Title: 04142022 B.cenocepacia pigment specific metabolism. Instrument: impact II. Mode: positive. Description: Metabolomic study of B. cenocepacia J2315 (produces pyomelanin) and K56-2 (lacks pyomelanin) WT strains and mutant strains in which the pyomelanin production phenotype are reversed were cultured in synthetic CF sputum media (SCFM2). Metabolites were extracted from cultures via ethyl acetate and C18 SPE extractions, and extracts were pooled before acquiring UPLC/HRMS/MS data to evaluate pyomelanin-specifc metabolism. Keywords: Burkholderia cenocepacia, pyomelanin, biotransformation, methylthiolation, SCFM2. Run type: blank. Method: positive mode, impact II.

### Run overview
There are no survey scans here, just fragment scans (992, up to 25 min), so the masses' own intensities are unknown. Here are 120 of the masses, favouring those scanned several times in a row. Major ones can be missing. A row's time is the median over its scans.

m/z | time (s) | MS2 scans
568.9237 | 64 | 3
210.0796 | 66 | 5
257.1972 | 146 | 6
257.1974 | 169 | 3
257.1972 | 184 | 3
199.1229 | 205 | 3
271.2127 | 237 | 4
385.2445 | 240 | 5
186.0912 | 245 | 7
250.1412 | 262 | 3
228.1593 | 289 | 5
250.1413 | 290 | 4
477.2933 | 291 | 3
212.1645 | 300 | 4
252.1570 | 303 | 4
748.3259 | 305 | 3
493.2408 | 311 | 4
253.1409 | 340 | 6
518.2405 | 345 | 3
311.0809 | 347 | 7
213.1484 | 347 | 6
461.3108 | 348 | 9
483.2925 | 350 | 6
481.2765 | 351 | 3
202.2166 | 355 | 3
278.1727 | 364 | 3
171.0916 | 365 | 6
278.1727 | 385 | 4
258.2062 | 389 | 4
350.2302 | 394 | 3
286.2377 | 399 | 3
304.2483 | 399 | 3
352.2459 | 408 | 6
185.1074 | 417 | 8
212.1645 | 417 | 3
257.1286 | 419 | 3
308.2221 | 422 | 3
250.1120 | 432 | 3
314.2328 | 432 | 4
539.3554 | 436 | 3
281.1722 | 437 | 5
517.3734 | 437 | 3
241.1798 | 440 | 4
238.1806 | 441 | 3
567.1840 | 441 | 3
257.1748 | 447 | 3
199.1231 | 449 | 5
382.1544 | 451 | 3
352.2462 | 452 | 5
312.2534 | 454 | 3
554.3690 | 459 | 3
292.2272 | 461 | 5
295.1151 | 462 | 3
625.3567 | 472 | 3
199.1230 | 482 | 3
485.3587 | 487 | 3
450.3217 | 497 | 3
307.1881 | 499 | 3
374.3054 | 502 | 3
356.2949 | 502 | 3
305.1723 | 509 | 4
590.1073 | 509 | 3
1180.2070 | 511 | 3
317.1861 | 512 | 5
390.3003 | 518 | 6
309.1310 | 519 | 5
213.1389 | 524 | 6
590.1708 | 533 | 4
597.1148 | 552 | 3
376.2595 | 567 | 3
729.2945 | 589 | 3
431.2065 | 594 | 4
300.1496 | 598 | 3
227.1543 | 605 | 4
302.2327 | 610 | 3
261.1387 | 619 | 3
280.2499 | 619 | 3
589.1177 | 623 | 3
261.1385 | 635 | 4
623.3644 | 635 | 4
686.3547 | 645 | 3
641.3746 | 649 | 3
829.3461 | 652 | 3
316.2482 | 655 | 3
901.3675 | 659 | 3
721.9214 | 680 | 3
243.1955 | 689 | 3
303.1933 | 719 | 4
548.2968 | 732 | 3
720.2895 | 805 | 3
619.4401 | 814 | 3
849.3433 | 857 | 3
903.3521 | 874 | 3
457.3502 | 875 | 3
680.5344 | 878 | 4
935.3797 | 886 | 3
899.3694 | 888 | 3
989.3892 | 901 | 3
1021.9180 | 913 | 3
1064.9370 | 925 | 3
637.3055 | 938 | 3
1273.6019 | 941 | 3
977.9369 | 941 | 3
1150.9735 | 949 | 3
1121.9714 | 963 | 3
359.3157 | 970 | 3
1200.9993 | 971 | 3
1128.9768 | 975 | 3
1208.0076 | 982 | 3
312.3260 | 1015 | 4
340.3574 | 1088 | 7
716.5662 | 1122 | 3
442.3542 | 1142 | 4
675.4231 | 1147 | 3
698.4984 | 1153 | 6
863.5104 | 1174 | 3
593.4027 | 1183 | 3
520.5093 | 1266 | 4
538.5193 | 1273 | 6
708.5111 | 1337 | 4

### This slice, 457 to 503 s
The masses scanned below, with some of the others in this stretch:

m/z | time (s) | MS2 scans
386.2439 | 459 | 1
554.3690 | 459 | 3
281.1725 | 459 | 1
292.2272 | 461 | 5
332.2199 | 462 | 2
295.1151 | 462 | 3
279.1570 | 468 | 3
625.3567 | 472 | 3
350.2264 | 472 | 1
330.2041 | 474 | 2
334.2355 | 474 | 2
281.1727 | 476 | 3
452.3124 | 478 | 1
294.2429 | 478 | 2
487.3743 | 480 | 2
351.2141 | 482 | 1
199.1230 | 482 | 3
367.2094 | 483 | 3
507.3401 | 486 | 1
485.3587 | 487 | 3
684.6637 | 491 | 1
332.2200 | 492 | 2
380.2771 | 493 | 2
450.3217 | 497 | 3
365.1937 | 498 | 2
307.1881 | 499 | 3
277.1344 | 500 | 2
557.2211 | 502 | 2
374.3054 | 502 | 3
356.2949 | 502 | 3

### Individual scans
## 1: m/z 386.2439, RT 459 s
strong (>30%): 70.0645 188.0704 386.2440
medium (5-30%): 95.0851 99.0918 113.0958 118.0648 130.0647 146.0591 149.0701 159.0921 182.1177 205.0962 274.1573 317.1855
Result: Ion C22H32N3O3+, likely [M+H]+ of C22H31N3O3; structure open.
Annotated peaks: 70.0645 C4H8N+; 95.0851 C7H11+; 99.0918 C5H11N2+; 113.0958 C7H13O+; 118.0648 C8H8N+; 130.0647 C9H8N+; 146.0591 C9H8NO+; 149.0701 C8H9N2O+; 159.0921 C10H11N2+; 182.1177 C10H16NO2+; 188.0704 C11H10NO2+; 205.0962 C11H13N2O2+; 317.1855 C18H25N2O3+ loss of C4H7N; 386.2440 precursor

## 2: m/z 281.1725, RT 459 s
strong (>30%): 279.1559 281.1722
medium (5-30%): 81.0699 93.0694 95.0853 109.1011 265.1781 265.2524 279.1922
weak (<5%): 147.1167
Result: Ion C14H26NaO4+, likely [M+Na]+ of C14H26O4; structure open.

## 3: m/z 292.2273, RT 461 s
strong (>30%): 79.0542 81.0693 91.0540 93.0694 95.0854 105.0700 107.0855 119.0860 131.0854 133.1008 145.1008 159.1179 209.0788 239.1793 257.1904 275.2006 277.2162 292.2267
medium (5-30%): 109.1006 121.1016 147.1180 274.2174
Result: Ion formula C18H30NO2+; adduct and structure open.
Annotated peaks: 79.0542 C6H7+; 81.0693 C6H9+; 91.0540 C7H7+; 93.0694 C7H9+; 95.0854 C7H11+; 105.0700 C8H9+; 107.0855 C8H11+; 109.1006 C8H13+; 119.0860 C9H11+; 121.1016 C9H13+; 131.0854 C10H11+; 133.1008 C10H13+; 145.1008 C11H13+; 239.1793 C18H23+ loss of 2 H2O + NH3; 257.1904 C18H25O+ loss of H2O + NH3; 275.2006 C18H27O2+ loss of NH3; 292.2267 precursor

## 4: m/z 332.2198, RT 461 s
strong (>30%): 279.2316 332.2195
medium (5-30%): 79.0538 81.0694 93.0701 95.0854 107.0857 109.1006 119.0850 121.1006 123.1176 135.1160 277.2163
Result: Small ions: 121.1006 C9H13+, 119.0850 C9H11+, 109.1006 C8H13+, 107.0857 C8H11+, 95.0854 C7H11+, 93.0701 C7H9+, 81.0694 C6H9+, 79.0538 C6H7+. No confident formula. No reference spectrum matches.

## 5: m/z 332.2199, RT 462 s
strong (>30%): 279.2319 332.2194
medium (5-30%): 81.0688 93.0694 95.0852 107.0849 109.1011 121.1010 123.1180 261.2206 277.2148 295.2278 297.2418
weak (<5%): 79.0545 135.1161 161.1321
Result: Small ions: 161.1321 C12H17+, 135.1161 C10H15+, 121.1010 C9H13+, 109.1011 C8H13+, 107.0849 C8H11+, 95.0852 C7H11+, 93.0694 C7H9+, 79.0545 C6H7+. No confident formula. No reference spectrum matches.

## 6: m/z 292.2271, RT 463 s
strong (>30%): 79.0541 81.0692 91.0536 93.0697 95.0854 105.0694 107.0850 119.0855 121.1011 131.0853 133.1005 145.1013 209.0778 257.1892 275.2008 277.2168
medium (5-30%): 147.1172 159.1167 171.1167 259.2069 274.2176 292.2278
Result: Ion formula C18H30NO2+; adduct and structure open.
Annotated peaks: 79.0541 C6H7+; 81.0692 C6H9+; 91.0536 C7H7+; 93.0697 C7H9+; 95.0854 C7H11+; 105.0694 C8H9+; 107.0850 C8H11+; 119.0855 C9H11+; 121.1011 C9H13+; 131.0853 C10H11+; 133.1005 C10H13+; 145.1013 C11H13+; 147.1172 C11H15+; 159.1167 C12H15+; 257.1892 C18H25O+ loss of H2O + NH3; 275.2008 C18H27O2+ loss of NH3; 292.2278 precursor

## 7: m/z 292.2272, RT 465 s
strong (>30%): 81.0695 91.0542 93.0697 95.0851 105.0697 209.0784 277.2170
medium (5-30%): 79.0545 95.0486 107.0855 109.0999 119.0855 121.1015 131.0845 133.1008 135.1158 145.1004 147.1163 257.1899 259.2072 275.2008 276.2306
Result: Ion formula C18H30NO2+; adduct and structure open.
Annotated peaks: 79.0545 C6H7+; 81.0695 C6H9+; 91.0542 C7H7+; 93.0697 C7H9+; 95.0486 C6H7O+; 95.0851 C7H11+; 105.0697 C8H9+; 107.0855 C8H11+; 119.0855 C9H11+; 121.1015 C9H13+; 131.0845 C10H11+; 133.1008 C10H13+; 135.1158 C10H15+; 145.1004 C11H13+; 147.1163 C11H15+; 257.1899 C18H25O+ loss of H2O + NH3; 275.2008 C18H27O2+ loss of NH3

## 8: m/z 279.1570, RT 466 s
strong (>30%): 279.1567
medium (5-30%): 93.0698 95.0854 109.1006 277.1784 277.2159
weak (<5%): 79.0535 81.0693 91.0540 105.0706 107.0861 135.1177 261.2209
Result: Ion formula C14H24NaO4+; adduct and structure open. A better scan would help confirm this.
Annotated peaks: 79.0535 C6H7+; 81.0693 C6H9+; 91.0540 C7H7+; 93.0698 C7H9+; 95.0854 C7H11+; 105.0706 C8H9+; 107.0861 C8H11+; 109.1006 C8H13+; 279.1567 precursor

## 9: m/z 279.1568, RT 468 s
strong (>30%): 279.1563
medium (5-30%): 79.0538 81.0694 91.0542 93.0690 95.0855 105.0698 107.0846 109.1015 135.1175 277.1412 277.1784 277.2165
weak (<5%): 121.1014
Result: Ion C14H24NaO4+, likely [M+Na]+ of C14H24O4; structure open.
Annotated peaks: 79.0538 C6H7+; 81.0694 C6H9+; 91.0542 C7H7+; 93.0690 C7H9+; 95.0855 C7H11+; 105.0698 C8H9+; 107.0846 C8H11+; 109.1015 C8H13+; 121.1014 C9H13+; 135.1175 C10H15+; 279.1563 precursor

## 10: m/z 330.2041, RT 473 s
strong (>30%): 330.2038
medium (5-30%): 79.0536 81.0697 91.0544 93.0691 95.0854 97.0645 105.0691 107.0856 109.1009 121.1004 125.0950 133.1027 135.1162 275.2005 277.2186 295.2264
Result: Small ions: 135.1162 C10H15+, 109.1009 C8H13+, 107.0856 C8H11+, 97.0645 C6H9O+, 95.0854 C7H11+, 91.0544 C7H7+, 81.0697 C6H9+, 79.0536 C6H7+. Often a marker: 91.0544 (benzyl or tropylium); isomers are possible. No confident formula. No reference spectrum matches.

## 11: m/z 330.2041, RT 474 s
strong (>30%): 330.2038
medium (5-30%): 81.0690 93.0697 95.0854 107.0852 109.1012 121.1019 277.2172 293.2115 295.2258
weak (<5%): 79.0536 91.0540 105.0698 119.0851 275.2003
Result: Small ions: 119.0851 C9H11+, 109.1012 C8H13+, 107.0852 C8H11+, 105.0698 C8H9+, 95.0854 C7H11+, 93.0697 C7H9+, 91.0540 C7H7+. Often a marker: 91.0540 (benzyl or tropylium); isomers are possible. No confident formula. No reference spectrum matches.

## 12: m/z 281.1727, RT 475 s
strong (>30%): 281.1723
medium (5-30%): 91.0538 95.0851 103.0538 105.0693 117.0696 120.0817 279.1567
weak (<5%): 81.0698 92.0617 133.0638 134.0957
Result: Small ions: 134.0957 C9H12N+, 117.0696 C9H9+, 105.0693 C8H9+, 103.0538 C8H7+, 95.0851 C7H11+, 91.0538 C7H7+, 81.0698 C6H9+. Often a marker: 91.0538 (benzyl or tropylium); isomers are possible. No confident formula. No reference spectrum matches.

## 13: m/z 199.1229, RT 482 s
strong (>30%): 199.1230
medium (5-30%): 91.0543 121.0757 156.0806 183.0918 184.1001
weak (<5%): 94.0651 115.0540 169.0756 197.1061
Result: Ion C13H15N2+, likely [M+H]+ of C13H14N2; structure open.
Annotated peaks: 91.0543 C7H7+; 94.0651 C6H8N+; 115.0540 C9H7+ loss of C4H8N2; 121.0757 C7H9N2+ loss of C6H6; 156.0806 C11H10N+ loss of C2H5N; 169.0756 C11H9N2+ loss of C2H6; 183.0918 C12H11N2+ loss of CH4; 199.1230 precursor

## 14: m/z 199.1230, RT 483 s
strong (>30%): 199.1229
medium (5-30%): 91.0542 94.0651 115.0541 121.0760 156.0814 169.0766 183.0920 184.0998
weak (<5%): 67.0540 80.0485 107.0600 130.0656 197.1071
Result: Ion C13H15N2+, likely [M+H]+ of C13H14N2; structure open.
Annotated peaks: 67.0540 C5H7+; 80.0485 C5H6N+; 91.0542 C7H7+; 94.0651 C6H8N+; 107.0600 C6H7N2+ loss of C7H8; 115.0541 C9H7+ loss of C4H8N2; 121.0760 C7H9N2+ loss of C6H6; 130.0656 C9H8N+ loss of C4H7N; 156.0814 C11H10N+ loss of C2H5N; 169.0766 C11H9N2+ loss of C2H6; 183.0920 C12H11N2+ loss of CH4; 184.0998 C12H12N2+•; 199.1229 precursor

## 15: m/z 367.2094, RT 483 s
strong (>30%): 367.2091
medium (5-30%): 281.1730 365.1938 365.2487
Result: Ion formula probably C18H32NaO6+.

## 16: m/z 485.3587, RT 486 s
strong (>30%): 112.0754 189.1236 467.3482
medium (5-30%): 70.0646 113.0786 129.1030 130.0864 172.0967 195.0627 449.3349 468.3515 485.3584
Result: [M+H]+ of C26H48N2O6; a weak lead is CC(=O)NCCCCC(NC(=O)CCCCCCCCCCCCCCCCC(=O)O)C(=O)O or something close to it.
Structure candidates for C26H48N2O6 [M+H]+, most likely first: CC(=O)NCCCCC(NC(=O)CCCCCCCCCCCCCCCCC(=O)O)C(=O)O: 0.40; CC(=O)NC(CCCCNC(=O)CCCCCCCCCCCCCCCCC(=O)O)C(=O)O (in silico): 0.06; CCCNC(=O)CCC(NC(=O)CCCCCCCCCCCCCCCCC(=O)O)C(=O)O: 0.05; something else: 0.49
Annotated peaks: 70.0646 C4H8N+; 112.0754 C6H10NO+; 129.1030 C6H13N2O+; 130.0864 C6H12NO2+; 172.0967 C8H14NO3+; 189.1236 C8H17N2O3+; 467.3482 C26H47N2O5+ loss of H2O; 485.3584 precursor

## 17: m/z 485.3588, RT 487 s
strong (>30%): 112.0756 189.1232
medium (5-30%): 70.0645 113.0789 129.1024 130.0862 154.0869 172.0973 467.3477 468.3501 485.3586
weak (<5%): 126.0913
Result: [M+H]+ of C26H48N2O6; a weak lead is CC(=O)NCCCCC(NC(=O)CCCCCCCCCCCCCCCCC(=O)O)C(=O)O or something close to it.
Structure candidates for C26H48N2O6 [M+H]+, most likely first: CC(=O)NCCCCC(NC(=O)CCCCCCCCCCCCCCCCC(=O)O)C(=O)O: 0.40; CC(=O)NC(CCCCNC(=O)CCCCCCCCCCCCCCCCC(=O)O)C(=O)O (in silico): 0.06; CCCNC(=O)CCC(NC(=O)CCCCCCCCCCCCCCCCC(=O)O)C(=O)O: 0.05; something else: 0.49
Annotated peaks: 70.0645 C4H8N+; 112.0756 C6H10NO+; 126.0913 C7H12NO+; 129.1024 C6H13N2O+; 130.0862 C6H12NO2+; 154.0869 C8H12NO2+; 172.0973 C8H14NO3+; 189.1232 C8H17N2O3+; 467.3477 C26H47N2O5+ loss of H2O; 485.3586 precursor

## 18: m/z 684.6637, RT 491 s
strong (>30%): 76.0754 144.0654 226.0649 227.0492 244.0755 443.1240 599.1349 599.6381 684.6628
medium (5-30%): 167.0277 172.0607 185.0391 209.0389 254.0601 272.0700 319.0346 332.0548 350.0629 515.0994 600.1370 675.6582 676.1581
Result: Small ions: 144.0654 C6H10NO3+, 76.0754 C3H10NO+. No confident formula. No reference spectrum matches.

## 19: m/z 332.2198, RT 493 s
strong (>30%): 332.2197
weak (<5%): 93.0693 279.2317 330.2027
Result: Ion formula probably C18H31NNaO3+.

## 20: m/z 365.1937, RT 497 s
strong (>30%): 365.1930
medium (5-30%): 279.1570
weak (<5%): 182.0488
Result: Ion formula probably C18H30NaO6+. A better scan would help confirm this.
Annotated peaks: 279.1570 C14H24NaO4+ loss of C4H6O2; 365.1930 precursor

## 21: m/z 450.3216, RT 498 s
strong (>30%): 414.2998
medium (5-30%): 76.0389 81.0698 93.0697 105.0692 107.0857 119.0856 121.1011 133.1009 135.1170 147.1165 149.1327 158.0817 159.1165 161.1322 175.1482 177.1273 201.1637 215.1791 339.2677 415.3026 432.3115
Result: [M+H]+ of C26H43NO5; best candidate, uncertain: Glycohyodeoxycholic acid, CC(CCC(=O)NCC(=O)O)C1CCC2C3CC(O)C4CC(O)CCC4(C)C3CCC12C. Class: Steroids and steroid derivatives.
Structure candidates for C26H43NO5 [M+H]+, most likely first: Glycohyodeoxycholic acid, CC(CCC(=O)NCC(=O)O)C1CCC2C3CC(O)C4CC(O)CCC4(C)C3CCC12C: 0.64; Glycoursodeoxycholic acid, CC(CCC(=O)NCC(=O)O)C1CCC2C3C(O)CC4CC(O)CCC4(C)C3CCC12C: 0.07; glycodeoxycholic acid, CC(CCC(=O)NCC(=O)O)C1CCC2C3CCC4CC(O)CCC4(C)C3CC(O)C12C: 0.04; something else: 0.25
Annotated peaks: 76.0389 C2H6NO2+; 81.0698 C6H9+; 93.0697 C7H9+; 105.0692 C8H9+; 107.0857 C8H11+; 119.0856 C9H11+; 121.1011 C9H13+; 133.1009 C10H13+; 135.1170 C10H15+; 147.1165 C11H15+; 149.1327 C11H17+; 158.0817 C7H12NO3+; 159.1165 C12H15+; 161.1322 C12H17+; 175.1482 C13H19+; 177.1273 C12H17O+; 201.1637 C15H21+; 215.1791 C16H23+; 339.2677 C24H35O+; 414.2998 C26H40NO3+ loss of 2 H2O

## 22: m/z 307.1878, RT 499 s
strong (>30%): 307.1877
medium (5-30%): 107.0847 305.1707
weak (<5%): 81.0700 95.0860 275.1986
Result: Ion formula probably C16H28NaO4+.
Structure candidates for C16H28O4 [M+Na]+, most likely first: 2,15-dihydroxy-7-methyl-6-oxabicyclo[11.3.0]hexadecan-5-one, CC1CCCCCC2CC(O)CC2C(O)CCC(=O)O1: 0.12; something else: 0.88
Annotated peaks: 81.0700 C6H9+; 95.0860 C7H11+; 107.0847 C8H11+; 307.1877 precursor

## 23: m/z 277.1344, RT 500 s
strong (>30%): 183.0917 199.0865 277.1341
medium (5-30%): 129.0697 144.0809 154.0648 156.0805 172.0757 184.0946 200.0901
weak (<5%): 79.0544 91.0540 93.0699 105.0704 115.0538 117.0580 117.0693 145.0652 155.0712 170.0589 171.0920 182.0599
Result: Ion formula probably C18H17N2O+.
Annotated peaks: 79.0544 C6H7+; 91.0540 C7H7+; 93.0699 C7H9+; 105.0704 C8H9+; 115.0538 C9H7+; 117.0693 C9H9+; 129.0697 C10H9+; 144.0809 C10H10N+; 145.0652 C10H9O+; 154.0648 C11H8N+; 156.0805 C11H10N+; 170.0589 C11H8NO+; 171.0920 C11H11N2+; 172.0757 C11H10NO+; 182.0599 C12H8NO+ loss of C6H9N; 183.0917 C12H11N2+ loss of C6H6O; 199.0865 C12H11N2O+ loss of C6H6; 277.1341 precursor

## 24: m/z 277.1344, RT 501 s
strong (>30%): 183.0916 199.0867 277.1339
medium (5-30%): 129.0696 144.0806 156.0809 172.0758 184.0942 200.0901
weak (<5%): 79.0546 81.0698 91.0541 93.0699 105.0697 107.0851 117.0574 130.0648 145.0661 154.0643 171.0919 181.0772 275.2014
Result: Ion formula probably C18H17N2O+.
Annotated peaks: 79.0546 C6H7+; 81.0698 C6H9+; 91.0541 C7H7+; 93.0699 C7H9+; 105.0697 C8H9+; 107.0851 C8H11+; 129.0696 C10H9+; 130.0648 C9H8N+; 144.0806 C10H10N+; 154.0643 C11H8N+; 156.0809 C11H10N+; 171.0919 C11H11N2+; 172.0758 C11H10NO+; 183.0916 C12H11N2+ loss of C6H6O; 199.0867 C12H11N2O+ loss of C6H6; 277.1339 precursor

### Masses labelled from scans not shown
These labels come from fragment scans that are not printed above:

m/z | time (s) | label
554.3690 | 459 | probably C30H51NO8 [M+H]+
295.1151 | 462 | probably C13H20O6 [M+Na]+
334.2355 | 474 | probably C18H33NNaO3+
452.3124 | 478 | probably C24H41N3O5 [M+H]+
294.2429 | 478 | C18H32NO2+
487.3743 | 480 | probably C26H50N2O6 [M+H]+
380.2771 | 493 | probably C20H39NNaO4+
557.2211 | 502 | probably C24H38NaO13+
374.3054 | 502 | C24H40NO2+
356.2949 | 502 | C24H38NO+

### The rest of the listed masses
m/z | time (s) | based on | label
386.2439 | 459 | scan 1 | probably C22H31N3O3 [M+H]+
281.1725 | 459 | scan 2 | probably C14H26O4 [M+Na]+
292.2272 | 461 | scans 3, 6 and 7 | C18H30NO2+
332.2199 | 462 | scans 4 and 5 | unknown
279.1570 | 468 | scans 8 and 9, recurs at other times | probably C14H24O4 [M+Na]+ (perhaps background, or a peak's tail)
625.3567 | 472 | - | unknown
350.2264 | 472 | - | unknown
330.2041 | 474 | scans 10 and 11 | unknown
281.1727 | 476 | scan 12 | unknown
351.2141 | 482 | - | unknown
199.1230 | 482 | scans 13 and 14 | probably C13H14N2 [M+H]+
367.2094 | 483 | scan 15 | tentatively C18H32NaO6+
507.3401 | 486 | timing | probably [M+Na]+ of the molecule that gives 485.3587 (C26H48N2O6)
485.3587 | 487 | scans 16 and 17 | tentatively CC(=O)NCCCCC(NC(=O)CCCCCCCCCCCCCCCCC(=O)O)C(=O)O or an isomer, C26H48N2O6 [M+H]+
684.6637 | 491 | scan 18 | unknown
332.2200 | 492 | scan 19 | tentatively C18H31NNaO3+
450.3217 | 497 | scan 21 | tentatively Glycohyodeoxycholic acid, C26H43NO5 [M+H]+
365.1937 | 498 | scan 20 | tentatively C18H30NaO6+
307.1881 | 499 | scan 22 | tentatively C16H28NaO4+
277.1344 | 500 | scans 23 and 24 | tentatively C18H17N2O+

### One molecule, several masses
- At 487 s, 2 masses probably come from one molecule, tentatively CC(=O)NCCCCC(NC(=O)CCCCCCCCCCCCCCCCC(=O)O)C(=O)O or an isomer (C26H48N2O6): 485.3587 [M+H]+ and 507.3401 [M+Na]+.